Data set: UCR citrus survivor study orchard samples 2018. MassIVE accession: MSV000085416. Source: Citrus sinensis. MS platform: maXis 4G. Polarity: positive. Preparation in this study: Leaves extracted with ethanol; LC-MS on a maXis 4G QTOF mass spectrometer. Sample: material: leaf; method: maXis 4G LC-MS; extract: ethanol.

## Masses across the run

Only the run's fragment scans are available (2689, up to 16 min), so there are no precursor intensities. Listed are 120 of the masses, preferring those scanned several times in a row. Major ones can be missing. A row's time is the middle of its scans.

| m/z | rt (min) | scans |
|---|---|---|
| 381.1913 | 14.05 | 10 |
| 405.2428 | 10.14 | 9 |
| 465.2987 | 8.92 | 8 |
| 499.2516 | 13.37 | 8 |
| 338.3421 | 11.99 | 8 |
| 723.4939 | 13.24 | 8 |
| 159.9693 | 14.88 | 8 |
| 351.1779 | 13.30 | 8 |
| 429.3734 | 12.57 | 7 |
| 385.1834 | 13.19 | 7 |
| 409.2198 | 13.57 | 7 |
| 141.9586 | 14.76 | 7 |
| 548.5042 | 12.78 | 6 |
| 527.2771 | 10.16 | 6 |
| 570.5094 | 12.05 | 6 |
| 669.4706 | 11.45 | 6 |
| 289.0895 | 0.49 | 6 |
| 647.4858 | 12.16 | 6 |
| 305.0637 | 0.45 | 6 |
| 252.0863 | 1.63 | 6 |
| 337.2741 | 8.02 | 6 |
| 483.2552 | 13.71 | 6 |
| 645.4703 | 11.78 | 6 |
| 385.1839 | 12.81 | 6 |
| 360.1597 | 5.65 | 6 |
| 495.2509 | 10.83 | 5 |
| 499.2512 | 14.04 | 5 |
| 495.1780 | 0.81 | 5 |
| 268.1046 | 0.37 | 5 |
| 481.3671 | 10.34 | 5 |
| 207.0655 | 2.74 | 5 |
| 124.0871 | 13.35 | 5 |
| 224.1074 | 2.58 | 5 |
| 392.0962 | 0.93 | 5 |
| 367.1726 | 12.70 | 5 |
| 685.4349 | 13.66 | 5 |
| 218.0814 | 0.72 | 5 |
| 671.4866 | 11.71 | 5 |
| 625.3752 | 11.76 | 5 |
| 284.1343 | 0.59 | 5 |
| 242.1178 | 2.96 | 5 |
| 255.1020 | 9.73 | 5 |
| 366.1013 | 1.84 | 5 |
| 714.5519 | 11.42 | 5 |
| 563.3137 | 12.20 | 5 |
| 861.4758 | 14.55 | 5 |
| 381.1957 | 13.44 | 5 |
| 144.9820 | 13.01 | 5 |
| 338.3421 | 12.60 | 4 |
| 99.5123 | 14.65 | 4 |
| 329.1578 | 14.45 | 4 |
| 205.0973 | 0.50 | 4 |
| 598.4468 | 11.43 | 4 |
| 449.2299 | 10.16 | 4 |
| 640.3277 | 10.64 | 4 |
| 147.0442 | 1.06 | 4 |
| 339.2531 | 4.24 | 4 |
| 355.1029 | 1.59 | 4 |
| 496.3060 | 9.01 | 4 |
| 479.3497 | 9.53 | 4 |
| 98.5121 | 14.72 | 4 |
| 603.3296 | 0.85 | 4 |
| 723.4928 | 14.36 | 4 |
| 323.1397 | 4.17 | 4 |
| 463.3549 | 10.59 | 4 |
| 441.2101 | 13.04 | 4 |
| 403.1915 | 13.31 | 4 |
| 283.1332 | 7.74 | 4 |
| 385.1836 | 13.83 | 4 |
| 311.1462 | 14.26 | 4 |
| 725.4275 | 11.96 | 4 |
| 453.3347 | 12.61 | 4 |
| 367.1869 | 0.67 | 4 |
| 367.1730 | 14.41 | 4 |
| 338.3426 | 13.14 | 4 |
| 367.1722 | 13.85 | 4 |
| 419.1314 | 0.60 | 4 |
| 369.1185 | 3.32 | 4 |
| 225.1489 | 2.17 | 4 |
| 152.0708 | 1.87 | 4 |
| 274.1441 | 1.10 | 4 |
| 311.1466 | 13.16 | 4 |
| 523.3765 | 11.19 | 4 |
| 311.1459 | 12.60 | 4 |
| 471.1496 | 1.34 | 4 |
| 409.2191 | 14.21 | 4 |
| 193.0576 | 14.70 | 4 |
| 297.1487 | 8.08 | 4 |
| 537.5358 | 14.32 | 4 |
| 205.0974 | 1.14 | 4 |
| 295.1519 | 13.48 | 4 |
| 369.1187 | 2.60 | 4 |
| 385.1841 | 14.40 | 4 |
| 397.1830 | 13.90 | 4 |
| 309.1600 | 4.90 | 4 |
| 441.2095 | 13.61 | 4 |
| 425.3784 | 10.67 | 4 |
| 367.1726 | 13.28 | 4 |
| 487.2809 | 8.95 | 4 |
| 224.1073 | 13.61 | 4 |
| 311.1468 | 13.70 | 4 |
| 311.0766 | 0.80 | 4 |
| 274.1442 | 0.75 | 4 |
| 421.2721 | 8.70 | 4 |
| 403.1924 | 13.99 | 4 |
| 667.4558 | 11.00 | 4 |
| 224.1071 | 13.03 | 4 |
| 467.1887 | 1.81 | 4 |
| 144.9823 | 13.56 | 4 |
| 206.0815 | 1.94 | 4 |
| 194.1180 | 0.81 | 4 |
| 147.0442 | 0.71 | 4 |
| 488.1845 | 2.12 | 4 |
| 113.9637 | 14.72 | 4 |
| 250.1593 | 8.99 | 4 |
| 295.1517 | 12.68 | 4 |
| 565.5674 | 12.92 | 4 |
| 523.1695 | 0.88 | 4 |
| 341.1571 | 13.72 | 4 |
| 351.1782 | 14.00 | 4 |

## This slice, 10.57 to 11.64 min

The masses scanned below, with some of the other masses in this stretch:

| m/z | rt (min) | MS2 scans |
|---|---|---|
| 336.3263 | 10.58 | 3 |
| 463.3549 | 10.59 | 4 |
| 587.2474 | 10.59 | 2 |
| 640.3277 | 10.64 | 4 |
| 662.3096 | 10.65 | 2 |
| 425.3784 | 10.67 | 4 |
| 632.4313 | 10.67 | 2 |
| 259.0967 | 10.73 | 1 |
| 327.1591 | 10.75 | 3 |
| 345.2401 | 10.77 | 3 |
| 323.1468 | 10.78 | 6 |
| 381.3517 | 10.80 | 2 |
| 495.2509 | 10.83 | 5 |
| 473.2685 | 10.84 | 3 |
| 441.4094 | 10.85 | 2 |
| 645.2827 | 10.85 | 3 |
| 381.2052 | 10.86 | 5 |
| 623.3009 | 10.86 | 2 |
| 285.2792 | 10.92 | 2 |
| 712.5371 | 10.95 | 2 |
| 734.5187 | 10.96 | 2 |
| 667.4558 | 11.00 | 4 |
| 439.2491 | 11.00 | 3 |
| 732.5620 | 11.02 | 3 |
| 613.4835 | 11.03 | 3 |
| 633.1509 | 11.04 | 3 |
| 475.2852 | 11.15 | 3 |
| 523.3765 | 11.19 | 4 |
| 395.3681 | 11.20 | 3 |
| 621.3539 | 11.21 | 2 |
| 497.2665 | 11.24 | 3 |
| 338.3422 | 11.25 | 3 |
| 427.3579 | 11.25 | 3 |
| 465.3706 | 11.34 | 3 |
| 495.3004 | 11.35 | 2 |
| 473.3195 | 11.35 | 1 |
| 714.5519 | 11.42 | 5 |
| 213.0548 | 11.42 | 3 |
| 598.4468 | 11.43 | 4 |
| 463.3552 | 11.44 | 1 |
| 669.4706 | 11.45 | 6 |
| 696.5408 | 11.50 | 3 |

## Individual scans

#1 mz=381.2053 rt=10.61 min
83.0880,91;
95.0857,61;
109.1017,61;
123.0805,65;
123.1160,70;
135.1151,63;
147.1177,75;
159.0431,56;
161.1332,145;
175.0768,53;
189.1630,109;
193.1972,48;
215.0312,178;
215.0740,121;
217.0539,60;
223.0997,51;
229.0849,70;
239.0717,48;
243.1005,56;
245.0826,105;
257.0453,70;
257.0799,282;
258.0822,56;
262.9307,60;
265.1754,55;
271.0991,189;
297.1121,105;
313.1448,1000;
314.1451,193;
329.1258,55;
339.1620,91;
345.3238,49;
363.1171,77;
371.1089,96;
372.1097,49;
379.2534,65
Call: Best ion formula, uncertain: C24H29O4+. A better scan would help confirm this.
Chance of each structure for C24H28O4 [M+H]+: Ponfolin, C=CC(C)(C)Oc1c2c(c(C(C)(C)C=C)c3oc(=O)ccc13)OC(C)(C)C=C2 (0.15); C=CC(C)(CCC=C(C)C)c1c2c(c(O)c3ccc(=O)oc13)C=CC(C)(C)O2 (0.06); Kinocoumarin, C=CC(C)(C)C1=Cc2c(c(C(C)(C)C=C)c3oc(=O)ccc3c2O)OC1(C)C (0.05); none of these (0.74)
Peak assignments: 95.0857 = C7H11+; 109.1017 = C8H13+; 123.0805 = C8H11O+; 123.1160 = C9H15+; 147.1177 = C11H15+; 161.1332 = C12H17+; 189.1630 = C14H21+ (loss of C10H8O4); 297.1121 = C18H17O4+ (loss of C6H12); 313.1448 = C19H21O4+ (loss of C5H8)

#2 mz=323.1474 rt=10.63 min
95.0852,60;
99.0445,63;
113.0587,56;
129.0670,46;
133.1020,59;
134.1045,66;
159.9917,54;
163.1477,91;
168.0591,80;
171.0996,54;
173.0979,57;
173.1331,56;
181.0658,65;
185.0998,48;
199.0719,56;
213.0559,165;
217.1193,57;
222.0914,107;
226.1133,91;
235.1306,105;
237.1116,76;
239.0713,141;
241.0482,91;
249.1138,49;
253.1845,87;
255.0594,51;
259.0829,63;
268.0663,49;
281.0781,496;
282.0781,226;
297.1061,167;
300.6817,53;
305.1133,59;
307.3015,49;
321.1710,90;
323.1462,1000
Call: By mass alone: 173.1331 C13H17+, 163.1477 C12H19+, 133.1020 C10H13+, 99.0445 C5H7O2+, 95.0852 C7H11+.

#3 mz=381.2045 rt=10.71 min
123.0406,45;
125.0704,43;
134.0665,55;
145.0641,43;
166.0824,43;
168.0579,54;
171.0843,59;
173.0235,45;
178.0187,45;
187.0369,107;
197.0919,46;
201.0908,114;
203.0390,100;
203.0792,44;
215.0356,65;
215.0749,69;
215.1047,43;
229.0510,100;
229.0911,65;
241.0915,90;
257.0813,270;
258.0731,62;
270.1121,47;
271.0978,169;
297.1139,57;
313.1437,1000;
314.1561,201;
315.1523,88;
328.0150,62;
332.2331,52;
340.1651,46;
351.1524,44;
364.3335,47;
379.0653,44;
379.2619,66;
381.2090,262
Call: Best ion formula, uncertain: C22H30NaO4+.

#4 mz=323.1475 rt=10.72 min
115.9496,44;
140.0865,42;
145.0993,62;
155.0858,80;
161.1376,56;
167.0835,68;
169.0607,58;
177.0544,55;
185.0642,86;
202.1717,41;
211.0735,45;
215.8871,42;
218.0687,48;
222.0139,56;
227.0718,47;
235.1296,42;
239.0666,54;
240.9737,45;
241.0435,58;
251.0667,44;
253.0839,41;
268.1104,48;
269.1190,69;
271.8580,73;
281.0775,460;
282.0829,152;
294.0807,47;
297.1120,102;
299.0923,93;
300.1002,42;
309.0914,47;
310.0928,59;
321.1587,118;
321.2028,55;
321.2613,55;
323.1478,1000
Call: By mass alone: 155.0858 C12H11+.

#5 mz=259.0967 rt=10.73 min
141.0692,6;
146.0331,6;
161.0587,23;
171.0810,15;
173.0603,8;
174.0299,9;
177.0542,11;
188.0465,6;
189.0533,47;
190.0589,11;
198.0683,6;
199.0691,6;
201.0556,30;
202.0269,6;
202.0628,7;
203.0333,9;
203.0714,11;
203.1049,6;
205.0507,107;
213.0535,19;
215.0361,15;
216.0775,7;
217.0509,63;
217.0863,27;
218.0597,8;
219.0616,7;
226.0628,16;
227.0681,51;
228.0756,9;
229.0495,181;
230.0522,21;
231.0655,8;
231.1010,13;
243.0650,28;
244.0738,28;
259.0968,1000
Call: C15H15O4+; most likely C15H14O4 as [M+H]+. No structure assigned. Class: Coumarins and derivatives.
Chance of each structure for C15H14O4 [M+H]+: Xanthoxyletin, COc1c2c(cc3oc(=O)ccc13)OC(C)(C)C=C2 (0.24); 5-Methoxyseselin, COc1cc2c(c3oc(=O)ccc13)C=CC(C)(C)O2 (0.07); none of these (0.69)
Peak assignments: 171.0810 = C12H11O+ (loss of C3H4O3); 173.0603 = C11H9O2+ (loss of C4H6O2); 177.0542 = C10H9O3+ (loss of C5H6O); 201.0556 = C12H9O3+ (loss of C3H6O); 203.0333 = C11H7O4+ (loss of C4H8); 203.0714 = C12H11O3+ (loss of C3H4O); 205.0507 = C11H9O4+ (loss of C4H6); 217.0863 = C13H13O3+ (loss of C2H2O); 229.0495 = C13H9O4+ (loss of C2H6); 231.0655 = C13H11O4+ (loss of C2H4); 231.1010 = C14H15O3+ (loss of CO); 243.0650 = C14H11O4+ (loss of CH4); 244.0738 = C14H12O4+•; 259.0968 = C15H15O4+ (precursor)

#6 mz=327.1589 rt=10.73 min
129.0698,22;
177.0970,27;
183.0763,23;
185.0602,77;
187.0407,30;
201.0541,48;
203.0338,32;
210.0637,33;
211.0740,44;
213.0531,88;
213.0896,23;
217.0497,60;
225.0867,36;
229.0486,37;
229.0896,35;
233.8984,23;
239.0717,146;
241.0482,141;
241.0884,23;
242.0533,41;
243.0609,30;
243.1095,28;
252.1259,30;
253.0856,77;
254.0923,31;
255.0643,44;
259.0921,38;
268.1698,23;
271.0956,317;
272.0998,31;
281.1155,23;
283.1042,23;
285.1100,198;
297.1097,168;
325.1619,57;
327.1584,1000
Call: Ion formula C20H23O4+; adduct and structure open. A better scan would help confirm this.

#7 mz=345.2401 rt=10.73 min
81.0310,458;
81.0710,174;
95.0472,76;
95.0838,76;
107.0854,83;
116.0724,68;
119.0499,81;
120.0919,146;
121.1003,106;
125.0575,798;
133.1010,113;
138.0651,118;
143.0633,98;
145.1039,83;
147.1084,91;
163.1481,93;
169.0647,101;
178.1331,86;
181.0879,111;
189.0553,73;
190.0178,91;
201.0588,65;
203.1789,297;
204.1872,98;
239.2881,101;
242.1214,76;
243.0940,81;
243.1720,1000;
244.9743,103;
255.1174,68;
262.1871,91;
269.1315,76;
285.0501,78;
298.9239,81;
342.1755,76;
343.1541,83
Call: Best ion formula, uncertain: C20H34NaO3+.
Peak assignments: 81.0310 = C3H6NaO+; 95.0472 = C4H8NaO+; 107.0854 = C8H11+; 119.0499 = C8H7O+; 121.1003 = C9H13+; 125.0575 = C5H10NaO2+; 133.1010 = C10H13+; 163.1481 = C12H19+ (loss of C8H15NaO3); 203.1789 = C15H23+ (loss of C5H11NaO3); 243.1720 = C15H24NaO+ (loss of C5H10O2)

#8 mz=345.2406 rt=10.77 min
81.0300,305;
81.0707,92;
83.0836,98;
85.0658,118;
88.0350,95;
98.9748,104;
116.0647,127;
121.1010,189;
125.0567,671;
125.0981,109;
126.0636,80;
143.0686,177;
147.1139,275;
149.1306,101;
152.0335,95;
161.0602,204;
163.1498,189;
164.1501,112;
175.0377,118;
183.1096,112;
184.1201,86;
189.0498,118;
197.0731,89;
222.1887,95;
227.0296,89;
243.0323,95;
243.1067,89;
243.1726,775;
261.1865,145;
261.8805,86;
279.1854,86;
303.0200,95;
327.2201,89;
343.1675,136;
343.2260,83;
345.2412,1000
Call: Best ion formula, uncertain: C20H34NaO3+.

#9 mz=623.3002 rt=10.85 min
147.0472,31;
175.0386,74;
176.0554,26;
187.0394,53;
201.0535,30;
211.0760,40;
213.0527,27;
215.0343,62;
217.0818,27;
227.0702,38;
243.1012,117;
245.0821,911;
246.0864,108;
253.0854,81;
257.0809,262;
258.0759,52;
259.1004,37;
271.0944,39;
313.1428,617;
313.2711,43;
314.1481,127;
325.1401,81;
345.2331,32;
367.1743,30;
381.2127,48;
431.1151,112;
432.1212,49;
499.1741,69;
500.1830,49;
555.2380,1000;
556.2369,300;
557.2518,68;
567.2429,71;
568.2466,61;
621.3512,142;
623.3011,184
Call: C39H43O7+; most likely C39H42O7 as [M+H]+. No structure assigned.
Peak assignments: 175.0386 = C10H7O3+; 187.0394 = C11H7O3+; 215.0343 = C12H7O4+; 243.1012 = C15H15O3+; 245.0821 = C14H13O4+; 253.0854 = C16H13O3+; 257.0809 = C15H13O4+; 313.1428 = C19H21O4+; 499.1741 = C30H27O7+ (loss of C9H16); 555.2380 = C34H35O7+ (loss of C5H8); 557.2518 = C34H37O7+ (loss of C5H6); 623.3011 = C39H43O7+ (precursor)

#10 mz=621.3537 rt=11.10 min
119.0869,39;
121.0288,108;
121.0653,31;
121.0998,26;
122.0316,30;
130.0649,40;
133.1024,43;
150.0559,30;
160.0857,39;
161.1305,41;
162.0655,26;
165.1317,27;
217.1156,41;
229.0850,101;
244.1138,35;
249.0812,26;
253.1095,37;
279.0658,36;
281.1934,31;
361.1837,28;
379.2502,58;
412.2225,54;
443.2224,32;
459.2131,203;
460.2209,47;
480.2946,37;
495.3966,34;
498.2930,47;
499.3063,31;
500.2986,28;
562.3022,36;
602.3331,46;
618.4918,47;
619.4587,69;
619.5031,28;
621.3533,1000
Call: By mass alone: 130.0649 C9H8N+, 121.0653 C8H9O+.

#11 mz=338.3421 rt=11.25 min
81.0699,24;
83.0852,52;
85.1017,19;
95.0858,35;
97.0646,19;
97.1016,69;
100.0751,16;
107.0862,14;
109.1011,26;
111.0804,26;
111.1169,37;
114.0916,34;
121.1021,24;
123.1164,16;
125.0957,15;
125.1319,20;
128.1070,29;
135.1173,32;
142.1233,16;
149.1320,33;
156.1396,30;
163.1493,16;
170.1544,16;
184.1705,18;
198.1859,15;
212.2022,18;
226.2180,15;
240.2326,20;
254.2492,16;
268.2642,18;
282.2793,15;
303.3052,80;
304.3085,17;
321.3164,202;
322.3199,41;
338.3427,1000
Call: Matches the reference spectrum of FA 22:1 amide: C22H43NO, ion [M+H]+. Class: fatty acid amide.
Peak assignments: 81.0699 = C6H9+; 83.0852 = C6H11+; 85.1017 = C6H13+; 95.0858 = C7H11+; 97.0646 = C6H9O+; 97.1016 = C7H13+; 100.0751 = C5H10NO+; 107.0862 = C8H11+; 109.1011 = C8H13+; 111.0804 = C7H11O+; 111.1169 = C8H15+; 114.0916 = C6H12NO+; 121.1021 = C9H13+; 123.1164 = C9H15+; 125.0957 = C8H13O+; 125.1319 = C9H17+; 128.1070 = C7H14NO+; 135.1173 = C10H15+; 142.1233 = C8H16NO+ (loss of C14H28); 149.1320 = C11H17+; 163.1493 = C12H19+; 170.1544 = C10H20NO+ (loss of C12H24); 184.1705 = C11H22NO+ (loss of C11H22); 198.1859 = C12H24NO+ (loss of C10H20); 240.2326 = C15H30NO+ (loss of C7H14); 254.2492 = C16H32NO+ (loss of C6H12); 268.2642 = C17H34NO+ (loss of C5H10); 282.2793 = C18H36NO+ (loss of C4H8); 303.3052 = C22H39+ (loss of H2O + NH3); 321.3164 = C22H41O+ (loss of NH3); 338.3427 = C22H44NO+ (precursor)

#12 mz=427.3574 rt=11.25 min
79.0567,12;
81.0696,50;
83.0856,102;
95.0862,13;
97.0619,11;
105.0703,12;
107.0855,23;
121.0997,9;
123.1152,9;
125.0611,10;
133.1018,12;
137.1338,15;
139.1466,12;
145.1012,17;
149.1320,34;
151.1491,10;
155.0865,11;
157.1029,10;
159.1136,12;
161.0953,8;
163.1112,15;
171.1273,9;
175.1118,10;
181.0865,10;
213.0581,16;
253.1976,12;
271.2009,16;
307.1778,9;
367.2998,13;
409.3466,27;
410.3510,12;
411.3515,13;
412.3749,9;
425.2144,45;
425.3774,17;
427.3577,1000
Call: Ion formula C29H47O2+; adduct and structure open.
Chance of each structure for C29H46O2 [M+H]+: 7-Oxostigmasterol, CCC(C=CC(C)C1CCC2C3C(=O)C=C4CC(O)CCC4(C)C3CCC12C)C(C)C (0.20); CCC(C)=C(C)CCC(C)C1CCC2C3C(=O)C=C4CC(O)CCC4(C)C3CCC12C (0.07); CC(CCC(C)C1CCC2C3C(=O)C=C4CC(O)CCC4(C)C3CCC12C)C1CC1C (0.06); C=C(C)C(CC)CCC(C)C1CCC2C3C(=O)C=C4CC(O)CCC4(C)C3CCC12C (0.06); none of these (0.61)
Peak assignments: 81.0696 = C6H9+; 83.0856 = C6H11+; 95.0862 = C7H11+; 105.0703 = C8H9+; 107.0855 = C8H11+; 133.1018 = C10H13+; 145.1012 = C11H13+; 149.1320 = C11H17+; 151.1491 = C11H19+; 155.0865 = C12H11+; 161.0953 = C11H13O+; 163.1112 = C11H15O+; 175.1118 = C12H15O+; 367.2998 = C26H39O+ (loss of C3H8O); 409.3466 = C29H45O+ (loss of H2O); 427.3577 = C29H47O2+ (precursor)

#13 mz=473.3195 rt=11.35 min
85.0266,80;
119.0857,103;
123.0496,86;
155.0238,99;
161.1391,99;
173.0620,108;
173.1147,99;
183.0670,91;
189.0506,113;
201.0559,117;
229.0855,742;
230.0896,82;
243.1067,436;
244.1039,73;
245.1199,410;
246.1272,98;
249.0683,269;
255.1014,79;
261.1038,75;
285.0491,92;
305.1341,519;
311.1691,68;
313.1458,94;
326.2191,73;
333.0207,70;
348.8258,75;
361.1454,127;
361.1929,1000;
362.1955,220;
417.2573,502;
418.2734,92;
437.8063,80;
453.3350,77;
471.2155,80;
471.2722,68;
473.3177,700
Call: Ion formula C29H46O3P+; adduct and structure open. A better scan would help confirm this.

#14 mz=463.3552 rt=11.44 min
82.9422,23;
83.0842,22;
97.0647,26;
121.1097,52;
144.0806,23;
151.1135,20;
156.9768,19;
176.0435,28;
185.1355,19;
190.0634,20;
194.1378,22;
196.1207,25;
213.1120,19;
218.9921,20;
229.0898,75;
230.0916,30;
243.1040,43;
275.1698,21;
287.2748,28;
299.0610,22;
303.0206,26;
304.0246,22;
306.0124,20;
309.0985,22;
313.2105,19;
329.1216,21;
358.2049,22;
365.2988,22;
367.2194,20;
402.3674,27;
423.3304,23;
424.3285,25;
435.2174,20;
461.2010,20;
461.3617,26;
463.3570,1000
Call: By mass alone: 144.0806 C10H10N+, 97.0647 C6H9O+.

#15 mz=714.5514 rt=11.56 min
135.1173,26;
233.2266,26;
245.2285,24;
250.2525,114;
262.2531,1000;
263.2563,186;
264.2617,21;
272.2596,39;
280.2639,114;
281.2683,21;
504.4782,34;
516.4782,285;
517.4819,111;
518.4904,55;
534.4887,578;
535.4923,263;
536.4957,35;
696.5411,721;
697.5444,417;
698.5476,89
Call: Tentatively the lipid HexCer 34:2;O3 (C40H75NO9, [M+H]+).
Peak assignments: 250.2525 = C17H32N+; 262.2531 = C18H32N+; 280.2639 = C18H34NO+; 516.4782 = C34H62NO2+ (loss of C6H14O7); 534.4887 = C34H64NO3+ (loss of C6H12O6); 696.5411 = C40H74NO8+ (loss of H2O)

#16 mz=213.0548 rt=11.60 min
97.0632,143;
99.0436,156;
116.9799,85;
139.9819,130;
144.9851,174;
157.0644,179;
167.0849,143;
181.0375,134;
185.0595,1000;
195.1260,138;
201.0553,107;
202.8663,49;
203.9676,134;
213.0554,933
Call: Best ion formula, uncertain: C13H9O3+.
Peak assignments: 157.0644 = C11H9O+ (loss of C2O2); 185.0595 = C12H9O2+ (loss of CO); 213.0554 = C13H9O3+ (precursor)

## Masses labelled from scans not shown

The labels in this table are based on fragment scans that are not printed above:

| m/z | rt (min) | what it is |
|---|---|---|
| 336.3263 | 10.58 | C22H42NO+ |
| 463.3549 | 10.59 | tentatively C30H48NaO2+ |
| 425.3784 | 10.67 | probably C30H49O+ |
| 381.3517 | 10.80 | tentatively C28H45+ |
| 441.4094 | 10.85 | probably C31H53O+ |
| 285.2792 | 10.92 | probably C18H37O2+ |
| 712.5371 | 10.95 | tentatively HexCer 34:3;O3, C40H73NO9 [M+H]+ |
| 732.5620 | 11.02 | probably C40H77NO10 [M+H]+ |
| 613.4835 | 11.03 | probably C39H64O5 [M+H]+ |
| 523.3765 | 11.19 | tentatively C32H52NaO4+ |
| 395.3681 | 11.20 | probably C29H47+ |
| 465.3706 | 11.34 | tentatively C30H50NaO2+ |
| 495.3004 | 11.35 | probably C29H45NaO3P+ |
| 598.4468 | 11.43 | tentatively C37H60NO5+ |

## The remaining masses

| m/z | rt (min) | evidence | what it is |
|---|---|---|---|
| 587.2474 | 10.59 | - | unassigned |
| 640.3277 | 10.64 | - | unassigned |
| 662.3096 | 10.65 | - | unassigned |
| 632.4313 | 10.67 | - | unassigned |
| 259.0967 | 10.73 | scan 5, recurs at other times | probably C15H14O4 [M+H]+ (perhaps background, or a peak's tail) |
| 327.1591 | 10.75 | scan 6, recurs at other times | probably C20H23O4+ (perhaps background, or a peak's tail) |
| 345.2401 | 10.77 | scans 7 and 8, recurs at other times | tentatively C20H34NaO3+ (perhaps background, or a peak's tail) |
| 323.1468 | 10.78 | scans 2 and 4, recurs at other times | unassigned (perhaps background, or a peak's tail) |
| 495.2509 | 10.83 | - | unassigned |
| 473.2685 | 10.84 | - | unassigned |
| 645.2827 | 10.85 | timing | probably [M+Na]+ of the molecule that gives 623.3009 (C39H42O7) |
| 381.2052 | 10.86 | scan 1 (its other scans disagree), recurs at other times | tentatively C24H29O4+ (perhaps background, or a peak's tail) |
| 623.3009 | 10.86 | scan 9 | probably C39H42O7 [M+H]+ |
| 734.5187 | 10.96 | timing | probably [M+Na]+ of the molecule that gives 712.5371 (tentatively HexCer 34:3;O3) |
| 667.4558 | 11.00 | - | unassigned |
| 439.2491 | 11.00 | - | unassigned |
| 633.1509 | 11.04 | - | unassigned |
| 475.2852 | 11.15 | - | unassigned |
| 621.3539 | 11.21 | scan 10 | unassigned |
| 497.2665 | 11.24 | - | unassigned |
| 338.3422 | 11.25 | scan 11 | putatively FA 22:1 amide, C22H43NO [M+H]+, usually a lab contaminant |
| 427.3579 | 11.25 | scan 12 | C29H47O2+ |
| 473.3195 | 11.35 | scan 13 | probably C29H46O3P+ |
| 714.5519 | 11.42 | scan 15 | tentatively HexCer 34:2;O3, C40H75NO9 [M+H]+ |
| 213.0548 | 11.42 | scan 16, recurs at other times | tentatively C13H9O3+ (perhaps background, or a peak's tail) |
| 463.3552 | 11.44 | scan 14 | unassigned |
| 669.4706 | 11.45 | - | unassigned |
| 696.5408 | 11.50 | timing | probably [M+H-H2O]+ of the molecule that gives 714.5519 (tentatively HexCer 34:2;O3) |

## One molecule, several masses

- At 10.86 min, 2 masses probably come from one molecule, C39H42O7: 623.3009 [M+H]+ and 645.2827 [M+Na]+.
- At 10.95 min, 2 masses probably come from one molecule, tentatively HexCer 34:3;O3 (C40H73NO9): 712.5371 [M+H]+ and 734.5187 [M+Na]+.
- At 11.42 min, 2 masses probably come from one molecule, tentatively HexCer 34:2;O3 (C40H75NO9): 714.5519 [M+H]+ and 696.5408 [M+H-H2O]+.